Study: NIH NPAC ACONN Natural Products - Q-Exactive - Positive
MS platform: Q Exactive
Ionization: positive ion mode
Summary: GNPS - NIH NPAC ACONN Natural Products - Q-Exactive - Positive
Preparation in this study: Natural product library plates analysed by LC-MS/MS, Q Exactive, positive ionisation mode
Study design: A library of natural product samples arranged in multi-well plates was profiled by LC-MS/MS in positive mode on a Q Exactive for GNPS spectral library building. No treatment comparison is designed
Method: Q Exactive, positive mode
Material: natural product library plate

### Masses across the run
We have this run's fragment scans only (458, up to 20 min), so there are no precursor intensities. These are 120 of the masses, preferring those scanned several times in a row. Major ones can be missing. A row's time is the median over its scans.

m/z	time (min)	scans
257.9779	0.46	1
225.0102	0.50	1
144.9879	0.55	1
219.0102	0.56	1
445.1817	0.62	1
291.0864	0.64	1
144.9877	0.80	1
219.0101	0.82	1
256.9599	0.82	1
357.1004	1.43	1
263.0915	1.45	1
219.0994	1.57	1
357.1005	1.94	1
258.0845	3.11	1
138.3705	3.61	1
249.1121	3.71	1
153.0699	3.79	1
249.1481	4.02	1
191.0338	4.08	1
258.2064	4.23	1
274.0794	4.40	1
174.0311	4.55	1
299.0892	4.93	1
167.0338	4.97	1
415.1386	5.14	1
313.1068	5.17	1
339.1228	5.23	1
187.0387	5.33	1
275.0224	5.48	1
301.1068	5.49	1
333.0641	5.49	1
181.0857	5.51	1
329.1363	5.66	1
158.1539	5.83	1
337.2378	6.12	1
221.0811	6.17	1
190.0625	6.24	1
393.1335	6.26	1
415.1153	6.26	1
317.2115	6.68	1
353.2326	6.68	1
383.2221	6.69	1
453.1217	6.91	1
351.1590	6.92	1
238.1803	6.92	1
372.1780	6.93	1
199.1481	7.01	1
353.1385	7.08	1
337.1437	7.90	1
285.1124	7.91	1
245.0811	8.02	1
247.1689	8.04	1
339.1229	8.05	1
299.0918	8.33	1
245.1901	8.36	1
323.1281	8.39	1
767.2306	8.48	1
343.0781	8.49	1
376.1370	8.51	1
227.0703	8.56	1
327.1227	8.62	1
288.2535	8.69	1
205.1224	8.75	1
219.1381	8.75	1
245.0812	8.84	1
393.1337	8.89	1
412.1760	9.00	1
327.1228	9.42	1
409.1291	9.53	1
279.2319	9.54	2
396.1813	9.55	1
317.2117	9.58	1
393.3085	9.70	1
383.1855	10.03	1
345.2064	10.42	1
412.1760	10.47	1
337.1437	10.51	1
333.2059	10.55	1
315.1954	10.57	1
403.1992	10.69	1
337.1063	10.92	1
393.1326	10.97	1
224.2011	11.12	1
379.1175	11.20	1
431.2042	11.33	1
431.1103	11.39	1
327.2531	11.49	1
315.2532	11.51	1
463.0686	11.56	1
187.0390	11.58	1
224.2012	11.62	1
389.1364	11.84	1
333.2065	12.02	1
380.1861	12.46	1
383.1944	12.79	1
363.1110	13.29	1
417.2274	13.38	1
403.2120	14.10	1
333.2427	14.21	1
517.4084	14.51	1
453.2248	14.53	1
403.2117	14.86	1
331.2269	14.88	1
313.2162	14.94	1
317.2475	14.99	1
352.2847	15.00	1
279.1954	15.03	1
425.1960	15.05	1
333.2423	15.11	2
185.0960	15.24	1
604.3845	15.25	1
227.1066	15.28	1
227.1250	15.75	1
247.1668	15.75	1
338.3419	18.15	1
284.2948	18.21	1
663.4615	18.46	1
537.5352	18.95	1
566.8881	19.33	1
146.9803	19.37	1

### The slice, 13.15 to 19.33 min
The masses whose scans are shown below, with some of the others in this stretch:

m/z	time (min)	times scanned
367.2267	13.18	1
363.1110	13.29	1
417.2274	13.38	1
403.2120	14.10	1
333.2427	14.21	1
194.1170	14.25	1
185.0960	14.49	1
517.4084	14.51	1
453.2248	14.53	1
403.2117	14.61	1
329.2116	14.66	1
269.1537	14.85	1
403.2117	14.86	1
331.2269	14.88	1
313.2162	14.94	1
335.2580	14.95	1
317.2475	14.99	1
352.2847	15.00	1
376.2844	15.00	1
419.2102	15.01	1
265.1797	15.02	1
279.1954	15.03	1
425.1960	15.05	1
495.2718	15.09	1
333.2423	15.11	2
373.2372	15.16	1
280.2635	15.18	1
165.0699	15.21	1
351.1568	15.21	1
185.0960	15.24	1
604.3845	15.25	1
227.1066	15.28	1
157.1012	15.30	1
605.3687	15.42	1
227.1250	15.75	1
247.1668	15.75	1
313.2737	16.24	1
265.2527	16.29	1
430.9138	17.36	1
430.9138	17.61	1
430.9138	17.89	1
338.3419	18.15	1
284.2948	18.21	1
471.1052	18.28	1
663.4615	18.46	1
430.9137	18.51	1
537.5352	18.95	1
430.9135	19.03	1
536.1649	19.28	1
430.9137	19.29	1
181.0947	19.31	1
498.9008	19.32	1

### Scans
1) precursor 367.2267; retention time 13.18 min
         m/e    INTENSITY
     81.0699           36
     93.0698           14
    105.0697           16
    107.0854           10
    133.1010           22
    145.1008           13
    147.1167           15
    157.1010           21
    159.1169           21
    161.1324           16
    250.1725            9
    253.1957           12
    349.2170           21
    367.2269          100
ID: Ion formula C24H31O3+; adduct and structure open. Likely class: Steroids and steroid derivatives.
Peak formulas, by exact mass: m/z 81.0699 C6H9+; m/z 93.0698 C7H9+; m/z 105.0697 C8H9+; m/z 107.0854 C8H11+; m/z 133.1010 C10H13+; m/z 145.1008 C11H13+; m/z 147.1167 C11H15+; m/z 157.1010 C12H13+; m/z 159.1169 C12H15+; m/z 161.1324 C12H17+; m/z 250.1725 C19H22+•; m/z 253.1957 C19H25+; m/z 349.2170 C24H29O2+ (loss of H2O); m/z 367.2269 C24H31O3+ (precursor)

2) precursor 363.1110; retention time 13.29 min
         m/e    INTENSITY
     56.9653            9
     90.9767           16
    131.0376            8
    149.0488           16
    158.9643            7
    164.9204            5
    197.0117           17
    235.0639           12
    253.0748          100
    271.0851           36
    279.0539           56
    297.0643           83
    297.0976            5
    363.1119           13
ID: Reads as metal adduct ion.

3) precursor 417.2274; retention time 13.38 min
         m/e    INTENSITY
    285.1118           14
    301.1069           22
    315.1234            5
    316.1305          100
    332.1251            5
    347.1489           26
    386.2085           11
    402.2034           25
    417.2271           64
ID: Putatively schisandrin A (C24H32O6, [M+H]+): COc1cc2c(c(OC)c1OC)-c1c(cc(OC)c(OC)c1OC)CC(C)C(C)C2. Class: Phenylpropanoids and polyketides > Tannins.
Peak formulas, by exact mass: m/z 285.1118 C17H17O4+; m/z 301.1069 C17H17O5+; m/z 315.1234 C18H19O5+; m/z 316.1305 C18H20O5+•; m/z 347.1489 C19H23O6+ (loss of C5H10); m/z 386.2085 C23H30O5+•; m/z 402.2034 C23H30O6+•; m/z 417.2271 C24H33O6+ (precursor)

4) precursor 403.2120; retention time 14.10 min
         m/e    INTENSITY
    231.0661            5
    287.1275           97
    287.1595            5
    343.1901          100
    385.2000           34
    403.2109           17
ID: Tentatively CCCCC(CC(=O)O)c1c2c(c(O)c3c1OC(C)C(C)C3=O)C=CC(C)(C)O2 or a related isomer (C23H30O6, [M+H]+). Likely class: Benzopyrans.
Possible structures for C23H30O6 [M+H]+ (probability): CCCCC(CC(=O)O)c1c2c(c(O)c3c1OC(C)C(C)C3=O)C=CC(C)(C)O2 21%; CCCCC(CC(=O)O)c1c(O)c2c(c3c1OC(C)(C)C=C3)OC(C)C(C)C2=O 12%; none of these 67%
Peak formulas, by exact mass: m/z 231.0661 C13H11O4+; m/z 287.1275 C17H19O4+; m/z 343.1901 C21H27O4+ (loss of C2H4O2); m/z 385.2000 C23H29O5+ (loss of H2O); m/z 403.2109 C23H31O6+ (precursor)

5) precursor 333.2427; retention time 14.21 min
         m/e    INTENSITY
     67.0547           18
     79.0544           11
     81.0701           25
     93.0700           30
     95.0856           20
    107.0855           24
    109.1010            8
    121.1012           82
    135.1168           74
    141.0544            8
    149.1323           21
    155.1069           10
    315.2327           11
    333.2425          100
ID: Ion formula C21H33O3+; adduct and structure open.
Peak formulas, by exact mass: m/z 67.0547 C5H7+; m/z 79.0544 C6H7+; m/z 81.0701 C6H9+; m/z 93.0700 C7H9+; m/z 95.0856 C7H11+; m/z 107.0855 C8H11+; m/z 109.1010 C8H13+; m/z 121.1012 C9H13+; m/z 135.1168 C10H15+; m/z 141.0544 C7H9O3+; m/z 149.1323 C11H17+; m/z 155.1069 C9H15O2+; m/z 315.2327 C21H31O2+ (loss of H2O); m/z 333.2425 C21H33O3+ (precursor)

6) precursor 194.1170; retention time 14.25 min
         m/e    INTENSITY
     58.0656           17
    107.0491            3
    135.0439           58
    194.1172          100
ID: [M]+ of C11H16NO2; best candidate, uncertain: (4-carboxyphenyl)methyl-trimethylazanium, C[N+](C)(C)Cc1ccc(C(=O)O)cc1.
Possible structures for C11H16NO2 [M]+ (probability): (4-carboxyphenyl)methyl-trimethylazanium, C[N+](C)(C)Cc1ccc(C(=O)O)cc1 58%; (3-carboxyphenyl)methyl-trimethylazanium, C[N+](C)(C)Cc1cccc(C(=O)O)c1 6%; none of these 36%
Peak formulas, by exact mass: m/z 58.0656 C3H8N+; m/z 107.0491 C7H7O+ (loss of C4H9NO); m/z 135.0439 C8H7O2+ (loss of C3H9N); m/z 194.1172 C11H16NO2+ (precursor)

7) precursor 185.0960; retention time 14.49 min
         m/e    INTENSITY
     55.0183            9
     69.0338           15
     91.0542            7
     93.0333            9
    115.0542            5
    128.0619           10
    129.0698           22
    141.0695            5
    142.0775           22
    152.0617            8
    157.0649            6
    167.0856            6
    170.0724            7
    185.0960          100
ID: Ion formula C13H13O+; adduct and structure open.
Peak formulas, by exact mass: m/z 55.0183 C3H3O+; m/z 69.0338 C4H5O+; m/z 91.0542 C7H7+ (loss of C6H6O); m/z 93.0333 C6H5O+ (loss of C7H8); m/z 115.0542 C9H7+ (loss of C4H6O); m/z 128.0619 C10H8+•; m/z 129.0698 C10H9+ (loss of C3H4O); m/z 141.0695 C11H9+ (loss of C2H4O); m/z 142.0775 C11H10+•; m/z 152.0617 C12H8+•; m/z 157.0649 C11H9O+ (loss of C2H4); m/z 167.0856 C13H11+ (loss of H2O); m/z 170.0724 C12H10O+•; m/z 185.0960 C13H13O+ (precursor)

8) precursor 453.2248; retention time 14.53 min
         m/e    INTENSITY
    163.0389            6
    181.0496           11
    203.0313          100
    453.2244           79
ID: Likely formula C25H34O6 ([M+Na]+, ion C25H34NaO6+).
Possible structures for C25H34O6 [M+Na]+ (probability): Myrothecisin C, CC(=O)OC1CC=C2C(CCC(C)C2(C)Cc2c(O)cc(CO)c(C=O)c2O)C1(C)C 16%; Stachybotrysin B, CC(=O)OC1CCC2(C)C(CCC(C)C23Cc2c(O)cc(CO)c(C=O)c2O3)C1(C)C 9%; Hongoquercin B, CC(=O)OC1CCC2(C)C3Cc4c(cc(C)c(C(=O)O)c4O)OC3(C)CCC2C1(C)C 5%; none of these 70%
Peak formulas, by exact mass: m/z 163.0389 C9H7O3+; m/z 181.0496 C9H9O4+; m/z 203.0313 C9H8NaO4+; m/z 453.2244 C25H34NaO6+ (precursor)

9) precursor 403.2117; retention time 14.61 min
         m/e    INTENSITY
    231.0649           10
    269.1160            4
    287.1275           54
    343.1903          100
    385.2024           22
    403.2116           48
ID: Tentatively CCCCC(CC(=O)O)c1c2c(c(O)c3c1OC(C)C(C)C3=O)C=CC(C)(C)O2 or a related isomer (C23H30O6, [M+H]+). Likely class: Benzopyrans.
Possible structures for C23H30O6 [M+H]+ (probability): CCCCC(CC(=O)O)c1c2c(c(O)c3c1OC(C)C(C)C3=O)C=CC(C)(C)O2 28%; CCCCC(CC(=O)O)c1c(O)c2c(c3c1OC(C)(C)C=C3)OC(C)C(C)C2=O 12%; none of these 60%
Peak formulas, by exact mass: m/z 231.0649 C13H11O4+; m/z 287.1275 C17H19O4+; m/z 343.1903 C21H27O4+ (loss of C2H4O2); m/z 403.2116 C23H31O6+ (precursor)

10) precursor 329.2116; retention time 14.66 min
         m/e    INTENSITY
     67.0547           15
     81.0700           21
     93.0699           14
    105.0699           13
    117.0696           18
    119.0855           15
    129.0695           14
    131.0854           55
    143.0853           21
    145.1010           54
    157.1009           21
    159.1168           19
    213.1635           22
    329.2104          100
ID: Best ion formula, uncertain: C21H29O3+. The call may need more than this one scan.
Peak formulas, by exact mass: m/z 67.0547 C5H7+; m/z 81.0700 C6H9+; m/z 93.0699 C7H9+; m/z 105.0699 C8H9+; m/z 117.0696 C9H9+; m/z 119.0855 C9H11+; m/z 129.0695 C10H9+; m/z 131.0854 C10H11+; m/z 143.0853 C11H11+; m/z 145.1010 C11H13+; m/z 157.1009 C12H13+; m/z 159.1168 C12H15+; m/z 213.1635 C16H21+; m/z 329.2104 C21H29O3+ (precursor)

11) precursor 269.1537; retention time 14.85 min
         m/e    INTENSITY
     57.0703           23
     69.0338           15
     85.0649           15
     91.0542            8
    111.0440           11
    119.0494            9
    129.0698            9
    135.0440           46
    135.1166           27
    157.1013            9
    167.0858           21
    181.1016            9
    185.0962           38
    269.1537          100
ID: Ion formula C18H21O2+; adduct and structure open.
Peak formulas, by exact mass: m/z 57.0703 C4H9+; m/z 69.0338 C4H5O+; m/z 85.0649 C5H9O+; m/z 91.0542 C7H7+; m/z 111.0440 C6H7O2+; m/z 119.0494 C8H7O+; m/z 129.0698 C10H9+; m/z 135.0440 C8H7O2+; m/z 135.1166 C10H15+; m/z 157.1013 C12H13+; m/z 167.0858 C13H11+; m/z 181.1016 C14H13+ (loss of C4H8O2); m/z 185.0962 C13H13O+ (loss of C5H8O); m/z 269.1537 C18H21O2+ (precursor)

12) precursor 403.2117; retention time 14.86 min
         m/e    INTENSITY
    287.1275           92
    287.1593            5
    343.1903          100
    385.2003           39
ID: Ion formula C23H31O6+; adduct and structure open. Likely class: Benzopyrans.
Peak formulas, by exact mass: m/z 287.1275 C17H19O4+; m/z 343.1903 C21H27O4+ (loss of C2H4O2); m/z 385.2003 C23H29O5+ (loss of H2O)

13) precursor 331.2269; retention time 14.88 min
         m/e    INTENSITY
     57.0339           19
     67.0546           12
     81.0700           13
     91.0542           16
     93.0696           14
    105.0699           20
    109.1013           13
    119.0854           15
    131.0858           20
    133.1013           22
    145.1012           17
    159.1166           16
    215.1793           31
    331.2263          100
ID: Ion formula C21H31O3+; adduct and structure open.
Peak formulas, by exact mass: m/z 57.0339 C3H5O+; m/z 67.0546 C5H7+; m/z 81.0700 C6H9+; m/z 91.0542 C7H7+; m/z 93.0696 C7H9+; m/z 105.0699 C8H9+; m/z 109.1013 C8H13+; m/z 119.0854 C9H11+; m/z 131.0858 C10H11+; m/z 133.1013 C10H13+; m/z 145.1012 C11H13+; m/z 159.1166 C12H15+; m/z 215.1793 C16H23+; m/z 331.2263 C21H31O3+ (precursor)

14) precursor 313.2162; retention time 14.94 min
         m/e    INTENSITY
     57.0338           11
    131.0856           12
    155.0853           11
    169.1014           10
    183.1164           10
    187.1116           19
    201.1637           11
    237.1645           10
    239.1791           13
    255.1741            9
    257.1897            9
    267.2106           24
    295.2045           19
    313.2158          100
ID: Ion formula C21H29O2+; adduct and structure open.
Possible structures for C21H28O2 [M+H]+ (probability): C#CC(O)C12CCCC=C1CCC1C3CCC(=O)C3(C)CCC12 6%; dydrogesterone, CC(=O)C1CCC2C3C=CC4=CC(=O)CCC4(C)C3CCC12C 5%; none of these 89%
Peak formulas, by exact mass: m/z 57.0338 C3H5O+; m/z 131.0856 C10H11+; m/z 155.0853 C12H11+; m/z 169.1014 C13H13+; m/z 183.1164 C14H15+; m/z 187.1116 C13H15O+; m/z 201.1637 C15H21+; m/z 237.1645 C18H21+ (loss of C3H8O2); m/z 239.1791 C18H23+ (loss of C3H6O2); m/z 255.1741 C18H23O+ (loss of C3H6O); m/z 257.1897 C18H25O+ (loss of C3H4O); m/z 267.2106 C20H27+ (loss of CH2O2); m/z 313.2158 C21H29O2+ (precursor)

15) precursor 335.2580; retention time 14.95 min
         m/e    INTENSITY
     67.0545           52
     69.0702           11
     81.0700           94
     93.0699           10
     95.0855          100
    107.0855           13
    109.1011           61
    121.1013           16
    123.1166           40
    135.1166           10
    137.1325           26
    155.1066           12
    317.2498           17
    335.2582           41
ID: A weak lead: MG 18:3, C21H36O4, [M+H-H2O]+.
Peak formulas, by exact mass: m/z 67.0545 C5H7+; m/z 69.0702 C5H9+; m/z 81.0700 C6H9+; m/z 93.0699 C7H9+; m/z 95.0855 C7H11+; m/z 107.0855 C8H11+; m/z 109.1011 C8H13+; m/z 121.1013 C9H13+; m/z 123.1166 C9H15+; m/z 135.1166 C10H15+; m/z 137.1325 C10H17+; m/z 155.1066 C9H15O2+; m/z 335.2582 C21H35O3+ (precursor)

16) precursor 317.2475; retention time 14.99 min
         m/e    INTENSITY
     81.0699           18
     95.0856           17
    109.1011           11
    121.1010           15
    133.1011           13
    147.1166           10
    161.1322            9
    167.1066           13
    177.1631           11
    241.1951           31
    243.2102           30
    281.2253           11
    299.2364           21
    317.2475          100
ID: Elutes with scan 15, and the two masses fit one molecule, C21H36O4, as [M+H-H2O]+ there and [M+H-2H2O]+ here. The ion is then C21H33O2+.
Peak formulas, by exact mass: m/z 81.0699 C6H9+; m/z 95.0856 C7H11+; m/z 109.1011 C8H13+; m/z 121.1010 C9H13+; m/z 133.1011 C10H13+; m/z 147.1166 C11H15+; m/z 161.1322 C12H17+; m/z 167.1066 C10H15O2+; m/z 177.1631 C13H21+; m/z 241.1951 C18H25+ (loss of C3H8O2); m/z 243.2102 C18H27+ (loss of C3H6O2); m/z 299.2364 C21H31O+ (loss of H2O); m/z 317.2475 C21H33O2+ (precursor)

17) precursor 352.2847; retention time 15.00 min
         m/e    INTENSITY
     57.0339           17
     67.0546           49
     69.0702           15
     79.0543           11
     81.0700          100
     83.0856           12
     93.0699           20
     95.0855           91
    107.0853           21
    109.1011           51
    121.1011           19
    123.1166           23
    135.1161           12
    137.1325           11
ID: Ion formula C21H38NO3+; adduct and structure open.
Peak formulas, by exact mass: m/z 57.0339 C3H5O+; m/z 67.0546 C5H7+; m/z 69.0702 C5H9+; m/z 79.0543 C6H7+; m/z 81.0700 C6H9+; m/z 83.0856 C6H11+; m/z 93.0699 C7H9+; m/z 95.0855 C7H11+; m/z 107.0853 C8H11+; m/z 109.1011 C8H13+; m/z 121.1011 C9H13+; m/z 123.1166 C9H15+; m/z 135.1161 C10H15+; m/z 137.1325 C10H17+

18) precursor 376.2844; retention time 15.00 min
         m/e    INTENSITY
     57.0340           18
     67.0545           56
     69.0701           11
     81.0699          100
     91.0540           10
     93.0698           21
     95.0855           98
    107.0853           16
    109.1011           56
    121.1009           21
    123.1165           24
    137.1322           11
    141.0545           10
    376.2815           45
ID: Best ion formula, uncertain: C23H38NO3+.
Peak formulas, by exact mass: m/z 57.0340 C3H5O+; m/z 67.0545 C5H7+; m/z 69.0701 C5H9+; m/z 81.0699 C6H9+; m/z 91.0540 C7H7+; m/z 93.0698 C7H9+; m/z 95.0855 C7H11+; m/z 107.0853 C8H11+; m/z 109.1011 C8H13+; m/z 121.1009 C9H13+; m/z 123.1165 C9H15+; m/z 137.1322 C10H17+; m/z 141.0545 C7H9O3+; m/z 376.2815 C23H38NO3+ (precursor)

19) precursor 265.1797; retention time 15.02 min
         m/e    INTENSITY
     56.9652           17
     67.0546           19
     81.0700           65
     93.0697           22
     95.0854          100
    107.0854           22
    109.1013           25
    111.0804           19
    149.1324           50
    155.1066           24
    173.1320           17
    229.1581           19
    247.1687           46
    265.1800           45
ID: Ion formula C16H25O3+; adduct and structure open.
Peak formulas, by exact mass: m/z 67.0546 C5H7+; m/z 81.0700 C6H9+; m/z 93.0697 C7H9+; m/z 95.0854 C7H11+; m/z 107.0854 C8H11+; m/z 109.1013 C8H13+; m/z 111.0804 C7H11O+; m/z 149.1324 C11H17+; m/z 155.1066 C9H15O2+; m/z 173.1320 C13H17+ (loss of C3H8O3); m/z 229.1581 C16H21O+ (loss of 2 H2O); m/z 247.1687 C16H23O2+ (loss of H2O); m/z 265.1800 C16H25O3+ (precursor)

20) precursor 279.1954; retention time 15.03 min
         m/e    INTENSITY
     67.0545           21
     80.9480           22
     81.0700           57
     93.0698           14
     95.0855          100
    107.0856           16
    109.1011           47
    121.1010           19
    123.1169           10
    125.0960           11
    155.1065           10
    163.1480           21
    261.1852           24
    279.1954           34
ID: Best ion formula, uncertain: C17H27O3+. The call may need more than this one scan.
Peak formulas, by exact mass: m/z 67.0545 C5H7+; m/z 81.0700 C6H9+; m/z 93.0698 C7H9+; m/z 95.0855 C7H11+; m/z 107.0856 C8H11+; m/z 109.1011 C8H13+; m/z 121.1010 C9H13+; m/z 123.1169 C9H15+; m/z 125.0960 C8H13O+; m/z 155.1065 C9H15O2+; m/z 163.1480 C12H19+; m/z 261.1852 C17H25O2+ (loss of H2O); m/z 279.1954 C17H27O3+ (precursor)

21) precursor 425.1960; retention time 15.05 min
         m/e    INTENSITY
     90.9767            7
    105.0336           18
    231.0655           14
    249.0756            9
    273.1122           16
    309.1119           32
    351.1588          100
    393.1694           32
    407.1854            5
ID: Ion formula C25H29O6+; adduct and structure open. Likely class: Benzene and substituted derivatives.
Peak formulas, by exact mass: m/z 105.0336 C7H5O+; m/z 231.0655 C13H11O4+; m/z 249.0756 C13H13O5+; m/z 273.1122 C16H17O4+; m/z 309.1119 C19H17O4+; m/z 351.1588 C22H23O4+ (loss of C3H6O2); m/z 393.1694 C24H25O5+ (loss of CH4O); m/z 407.1854 C25H27O5+ (loss of H2O)

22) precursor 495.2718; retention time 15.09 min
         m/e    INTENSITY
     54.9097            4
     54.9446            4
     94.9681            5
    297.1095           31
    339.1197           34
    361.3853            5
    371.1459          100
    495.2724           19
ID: Best ion formula, uncertain: C28H40NaO6+.
Peak formulas, by exact mass: m/z 297.1095 C16H18NaO4+; m/z 339.1197 C18H20NaO5+; m/z 371.1459 C19H24NaO6+; m/z 495.2724 C28H40NaO6+ (precursor)

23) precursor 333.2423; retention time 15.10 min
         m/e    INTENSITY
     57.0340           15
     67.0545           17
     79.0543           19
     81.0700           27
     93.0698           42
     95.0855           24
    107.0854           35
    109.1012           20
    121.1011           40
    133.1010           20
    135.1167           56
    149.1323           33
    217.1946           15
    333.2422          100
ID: Ion formula C21H33O3+; adduct and structure open.
Peak formulas, by exact mass: m/z 57.0340 C3H5O+; m/z 67.0545 C5H7+; m/z 79.0543 C6H7+; m/z 81.0700 C6H9+; m/z 93.0698 C7H9+; m/z 95.0855 C7H11+; m/z 107.0854 C8H11+; m/z 109.1012 C8H13+; m/z 121.1011 C9H13+; m/z 133.1010 C10H13+; m/z 135.1167 C10H15+; m/z 149.1323 C11H17+; m/z 217.1946 C16H25+; m/z 333.2422 C21H33O3+ (precursor)

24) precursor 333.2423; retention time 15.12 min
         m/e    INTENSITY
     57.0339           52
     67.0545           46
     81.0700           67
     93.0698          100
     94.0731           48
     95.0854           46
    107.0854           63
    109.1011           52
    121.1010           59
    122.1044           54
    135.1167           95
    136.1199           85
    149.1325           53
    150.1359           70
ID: Ion formula C21H33O3+; adduct and structure open.
Peak formulas, by exact mass: m/z 57.0339 C3H5O+; m/z 67.0545 C5H7+; m/z 81.0700 C6H9+; m/z 93.0698 C7H9+; m/z 95.0854 C7H11+; m/z 107.0854 C8H11+; m/z 109.1011 C8H13+; m/z 121.1010 C9H13+; m/z 135.1167 C10H15+; m/z 149.1325 C11H17+

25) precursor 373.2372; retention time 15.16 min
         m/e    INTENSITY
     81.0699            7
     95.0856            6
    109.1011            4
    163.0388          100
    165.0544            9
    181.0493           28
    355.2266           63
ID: Likely formula C23H32O4 ([M+H]+, ion C23H33O4+). Likely class: Prenol lipids.
Peak formulas, by exact mass: m/z 81.0699 C6H9+; m/z 95.0856 C7H11+; m/z 109.1011 C8H13+; m/z 163.0388 C9H7O3+; m/z 165.0544 C9H9O3+; m/z 181.0493 C9H9O4+; m/z 355.2266 C23H31O3+ (loss of H2O)

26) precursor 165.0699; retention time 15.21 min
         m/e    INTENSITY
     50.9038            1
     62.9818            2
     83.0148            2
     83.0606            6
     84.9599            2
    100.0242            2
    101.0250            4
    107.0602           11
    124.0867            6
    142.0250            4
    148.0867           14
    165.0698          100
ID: Unassigned.

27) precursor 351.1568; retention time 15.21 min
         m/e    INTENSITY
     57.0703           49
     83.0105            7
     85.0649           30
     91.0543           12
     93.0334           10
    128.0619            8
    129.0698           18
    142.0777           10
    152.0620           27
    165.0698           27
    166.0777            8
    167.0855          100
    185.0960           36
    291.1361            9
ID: Best ion formula, uncertain: C20H24NaO4+.
Peak formulas, by exact mass: m/z 57.0703 C4H9+; m/z 83.0105 C2H4NaO2+; m/z 85.0649 C5H9O+; m/z 91.0543 C7H7+; m/z 93.0334 C6H5O+; m/z 129.0698 C10H9+; m/z 152.0620 C12H8+•; m/z 165.0698 C13H9+; m/z 167.0855 C13H11+; m/z 185.0960 C13H13O+; m/z 291.1361 C18H20NaO2+ (loss of C2H4O2)

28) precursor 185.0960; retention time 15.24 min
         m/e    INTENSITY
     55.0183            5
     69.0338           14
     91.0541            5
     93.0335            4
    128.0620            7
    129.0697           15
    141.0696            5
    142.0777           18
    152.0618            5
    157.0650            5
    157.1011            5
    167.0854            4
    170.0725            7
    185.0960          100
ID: Ion formula C13H13O+; adduct and structure open.
Peak formulas, by exact mass: m/z 55.0183 C3H3O+; m/z 69.0338 C4H5O+; m/z 91.0541 C7H7+ (loss of C6H6O); m/z 93.0335 C6H5O+ (loss of C7H8); m/z 128.0620 C10H8+•; m/z 129.0697 C10H9+ (loss of C3H4O); m/z 141.0696 C11H9+ (loss of C2H4O); m/z 142.0777 C11H10+•; m/z 152.0618 C12H8+•; m/z 157.0650 C11H9O+ (loss of C2H4); m/z 157.1011 C12H13+ (loss of CO); m/z 167.0854 C13H11+ (loss of H2O); m/z 170.0725 C12H10O+•; m/z 185.0960 C13H13O+ (precursor)

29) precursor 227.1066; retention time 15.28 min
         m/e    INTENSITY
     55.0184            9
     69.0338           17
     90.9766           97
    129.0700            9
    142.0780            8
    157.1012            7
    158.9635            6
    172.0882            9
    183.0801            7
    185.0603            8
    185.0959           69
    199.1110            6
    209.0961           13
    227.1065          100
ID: Ion formula C15H15O2+; adduct and structure open.
Possible structures for C15H14O2 [M+H]+ (probability): 1-(3,8-dihydro-2H-cyclohepta[b][1]benzofuran-1-yl)ethanone, CC(=O)C1=c2c3c(oc2=CCC1)C=CCC=C3 6%; 4-(6-methoxynaphthalen-2-yl)but-3-en-2-one, COc1ccc2cc(C=CC(C)=O)ccc2c1 4%; none of these 90%
Peak formulas, by exact mass: m/z 55.0184 C3H3O+; m/z 69.0338 C4H5O+; m/z 129.0700 C10H9+ (loss of C5H6O2); m/z 157.1012 C12H13+ (loss of C3H2O2); m/z 183.0801 C13H11O+ (loss of C2H4O); m/z 185.0603 C12H9O2+ (loss of C3H6); m/z 185.0959 C13H13O+ (loss of C2H2O); m/z 199.1110 C14H15O+ (loss of CO); m/z 209.0961 C15H13O+ (loss of H2O); m/z 227.1065 C15H15O2+ (precursor)

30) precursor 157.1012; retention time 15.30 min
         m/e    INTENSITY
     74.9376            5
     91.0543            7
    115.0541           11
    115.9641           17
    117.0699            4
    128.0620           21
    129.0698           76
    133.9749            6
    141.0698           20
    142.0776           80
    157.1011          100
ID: Ion formula C12H13+; adduct and structure open.
Peak formulas, by exact mass: m/z 91.0543 C7H7+ (loss of C5H6); m/z 115.0541 C9H7+ (loss of C3H6); m/z 117.0699 C9H9+ (loss of C3H4); m/z 128.0620 C10H8+•; m/z 129.0698 C10H9+ (loss of C2H4); m/z 141.0698 C11H9+ (loss of CH4); m/z 142.0776 C11H10+•; m/z 157.1011 C12H13+ (precursor)

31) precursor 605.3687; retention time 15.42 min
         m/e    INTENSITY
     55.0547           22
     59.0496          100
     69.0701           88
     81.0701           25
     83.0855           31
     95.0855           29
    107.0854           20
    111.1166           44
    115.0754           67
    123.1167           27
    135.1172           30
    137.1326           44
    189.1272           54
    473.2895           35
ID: Ion formula C34H53O9+; adduct and structure open.
Peak formulas, by exact mass: m/z 55.0547 C4H7+; m/z 59.0496 C3H7O+; m/z 69.0701 C5H9+; m/z 81.0701 C6H9+; m/z 83.0855 C6H11+; m/z 95.0855 C7H11+; m/z 107.0854 C8H11+; m/z 111.1166 C8H15+; m/z 115.0754 C6H11O2+; m/z 123.1167 C9H15+; m/z 135.1172 C10H15+; m/z 137.1326 C10H17+; m/z 189.1272 C13H17O+; m/z 473.2895 C28H41O6+

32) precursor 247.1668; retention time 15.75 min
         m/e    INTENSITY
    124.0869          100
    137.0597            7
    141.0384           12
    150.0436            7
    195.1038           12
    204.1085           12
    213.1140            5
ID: Best ion formula, uncertain: C12H19N6+. The call may need more than this one scan.
Peak formulas, by exact mass: m/z 124.0869 C6H10N3+

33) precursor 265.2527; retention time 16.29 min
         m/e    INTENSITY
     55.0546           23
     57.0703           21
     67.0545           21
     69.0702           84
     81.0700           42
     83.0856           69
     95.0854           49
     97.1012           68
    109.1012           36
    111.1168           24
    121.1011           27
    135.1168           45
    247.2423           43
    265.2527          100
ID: Ion formula C18H33O+; adduct and structure open. Likely class: Fatty Acyls.
Peak formulas, by exact mass: m/z 55.0546 C4H7+; m/z 57.0703 C4H9+; m/z 67.0545 C5H7+; m/z 69.0702 C5H9+; m/z 81.0700 C6H9+; m/z 83.0856 C6H11+; m/z 95.0854 C7H11+; m/z 97.1012 C7H13+; m/z 109.1012 C8H13+; m/z 111.1168 C8H15+; m/z 121.1011 C9H13+; m/z 135.1168 C10H15+; m/z 247.2423 C18H31+ (loss of H2O); m/z 265.2527 C18H33O+ (precursor)

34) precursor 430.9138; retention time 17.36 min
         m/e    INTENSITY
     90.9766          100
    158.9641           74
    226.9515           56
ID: Reads as salt cluster ion.

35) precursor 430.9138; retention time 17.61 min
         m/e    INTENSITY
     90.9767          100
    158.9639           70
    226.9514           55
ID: Reads as salt cluster ion.

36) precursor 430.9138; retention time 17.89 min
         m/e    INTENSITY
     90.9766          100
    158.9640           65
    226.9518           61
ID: Reads as salt cluster ion.

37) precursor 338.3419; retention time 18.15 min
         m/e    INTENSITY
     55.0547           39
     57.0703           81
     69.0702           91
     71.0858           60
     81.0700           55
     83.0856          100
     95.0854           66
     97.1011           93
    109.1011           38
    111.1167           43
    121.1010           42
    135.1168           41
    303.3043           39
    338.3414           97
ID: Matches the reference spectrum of FA 22:1 amide: C22H43NO, ion [M+H]+. Compound class: fatty acid amide.
Peak formulas, by exact mass: m/z 55.0547 C4H7+; m/z 57.0703 C4H9+; m/z 69.0702 C5H9+; m/z 71.0858 C5H11+; m/z 81.0700 C6H9+; m/z 83.0856 C6H11+; m/z 95.0854 C7H11+; m/z 97.1011 C7H13+; m/z 109.1011 C8H13+; m/z 111.1167 C8H15+; m/z 121.1010 C9H13+; m/z 135.1168 C10H15+; m/z 303.3043 C22H39+ (loss of H2O + NH3); m/z 338.3414 C22H44NO+ (precursor)

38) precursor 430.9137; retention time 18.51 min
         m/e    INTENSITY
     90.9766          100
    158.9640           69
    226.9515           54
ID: Reads as salt cluster ion.

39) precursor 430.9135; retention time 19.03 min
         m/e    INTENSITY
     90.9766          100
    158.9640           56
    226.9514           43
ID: Reads as salt cluster ion.

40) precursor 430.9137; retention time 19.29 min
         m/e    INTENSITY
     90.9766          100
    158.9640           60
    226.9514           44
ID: Reads as salt cluster ion.

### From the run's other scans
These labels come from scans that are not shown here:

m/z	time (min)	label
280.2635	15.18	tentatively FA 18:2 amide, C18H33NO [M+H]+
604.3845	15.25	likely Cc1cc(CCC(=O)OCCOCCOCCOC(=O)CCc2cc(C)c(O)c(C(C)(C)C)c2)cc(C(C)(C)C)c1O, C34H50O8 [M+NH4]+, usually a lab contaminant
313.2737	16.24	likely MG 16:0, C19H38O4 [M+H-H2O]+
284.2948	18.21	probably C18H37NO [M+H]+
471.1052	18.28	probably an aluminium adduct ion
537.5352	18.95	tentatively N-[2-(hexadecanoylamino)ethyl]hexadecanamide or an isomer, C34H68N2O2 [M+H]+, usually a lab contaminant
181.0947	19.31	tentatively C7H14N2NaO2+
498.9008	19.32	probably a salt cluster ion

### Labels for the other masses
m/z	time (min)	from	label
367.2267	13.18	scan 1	C24H31O3+
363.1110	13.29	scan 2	probably a metal adduct ion
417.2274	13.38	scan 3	putatively schisandrin A, C24H32O6 [M+H]+
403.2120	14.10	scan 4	tentatively CCCCC(CC(=O)O)c1c2c(c(O)c3c1OC(C)C(C)C3=O)C=CC(C)(C)O2 or an isomer, C23H30O6 [M+H]+
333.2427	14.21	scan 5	C21H33O3+
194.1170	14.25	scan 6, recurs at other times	tentatively (4-carboxyphenyl)methyl-trimethylazanium, C11H16NO2 [M]+, usually a lab contaminant (perhaps background, or a peak's tail)
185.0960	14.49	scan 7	C13H13O+
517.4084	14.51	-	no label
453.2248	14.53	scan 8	probably C25H34O6 [M+Na]+
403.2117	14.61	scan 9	tentatively CCCCC(CC(=O)O)c1c2c(c(O)c3c1OC(C)C(C)C3=O)C=CC(C)(C)O2 or an isomer, C23H30O6 [M+H]+
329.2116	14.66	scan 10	tentatively C21H29O3+
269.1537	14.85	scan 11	C18H21O2+
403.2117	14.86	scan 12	C23H31O6+
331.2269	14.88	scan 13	C21H31O3+
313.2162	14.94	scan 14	C21H29O2+
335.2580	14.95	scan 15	tentatively MG 18:3, C21H36O4 [M+H-H2O]+
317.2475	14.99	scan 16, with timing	probably [M+H-2H2O]+ of the molecule that gives 335.2580 (tentatively MG 18:3)
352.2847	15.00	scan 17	C21H38NO3+
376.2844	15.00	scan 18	tentatively C23H38NO3+
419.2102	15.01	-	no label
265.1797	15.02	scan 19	C16H25O3+
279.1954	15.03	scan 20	tentatively C17H27O3+
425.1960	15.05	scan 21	C25H29O6+
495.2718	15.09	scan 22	tentatively C28H40NaO6+
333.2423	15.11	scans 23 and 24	C21H33O3+
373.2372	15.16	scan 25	probably C23H32O4 [M+H]+
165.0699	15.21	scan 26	no label
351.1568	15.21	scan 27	tentatively C20H24NaO4+
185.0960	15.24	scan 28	C13H13O+
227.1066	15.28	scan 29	C15H15O2+
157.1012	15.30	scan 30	C12H13+
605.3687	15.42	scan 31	C34H53O9+
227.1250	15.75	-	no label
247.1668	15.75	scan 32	tentatively C12H19N6+
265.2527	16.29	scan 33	C18H33O+
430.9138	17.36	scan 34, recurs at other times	probably a salt cluster ion (perhaps background, or a peak's tail)
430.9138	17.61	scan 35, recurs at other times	probably a salt cluster ion (perhaps background, or a peak's tail)
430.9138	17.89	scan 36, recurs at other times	probably a salt cluster ion (perhaps background, or a peak's tail)
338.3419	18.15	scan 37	putatively FA 22:1 amide, C22H43NO [M+H]+, usually a lab contaminant
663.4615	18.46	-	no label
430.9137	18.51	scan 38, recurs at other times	probably a salt cluster ion (perhaps background, or a peak's tail)
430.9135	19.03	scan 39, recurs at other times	probably a salt cluster ion (perhaps background, or a peak's tail)
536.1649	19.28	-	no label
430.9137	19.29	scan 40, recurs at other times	probably a salt cluster ion (perhaps background, or a peak's tail)

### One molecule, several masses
- At 14.95 min, 2 masses probably come from one molecule, tentatively MG 18:3 (C21H36O4): 335.2580 [M+H-H2O]+ and 317.2475 [M+H-2H2O]+.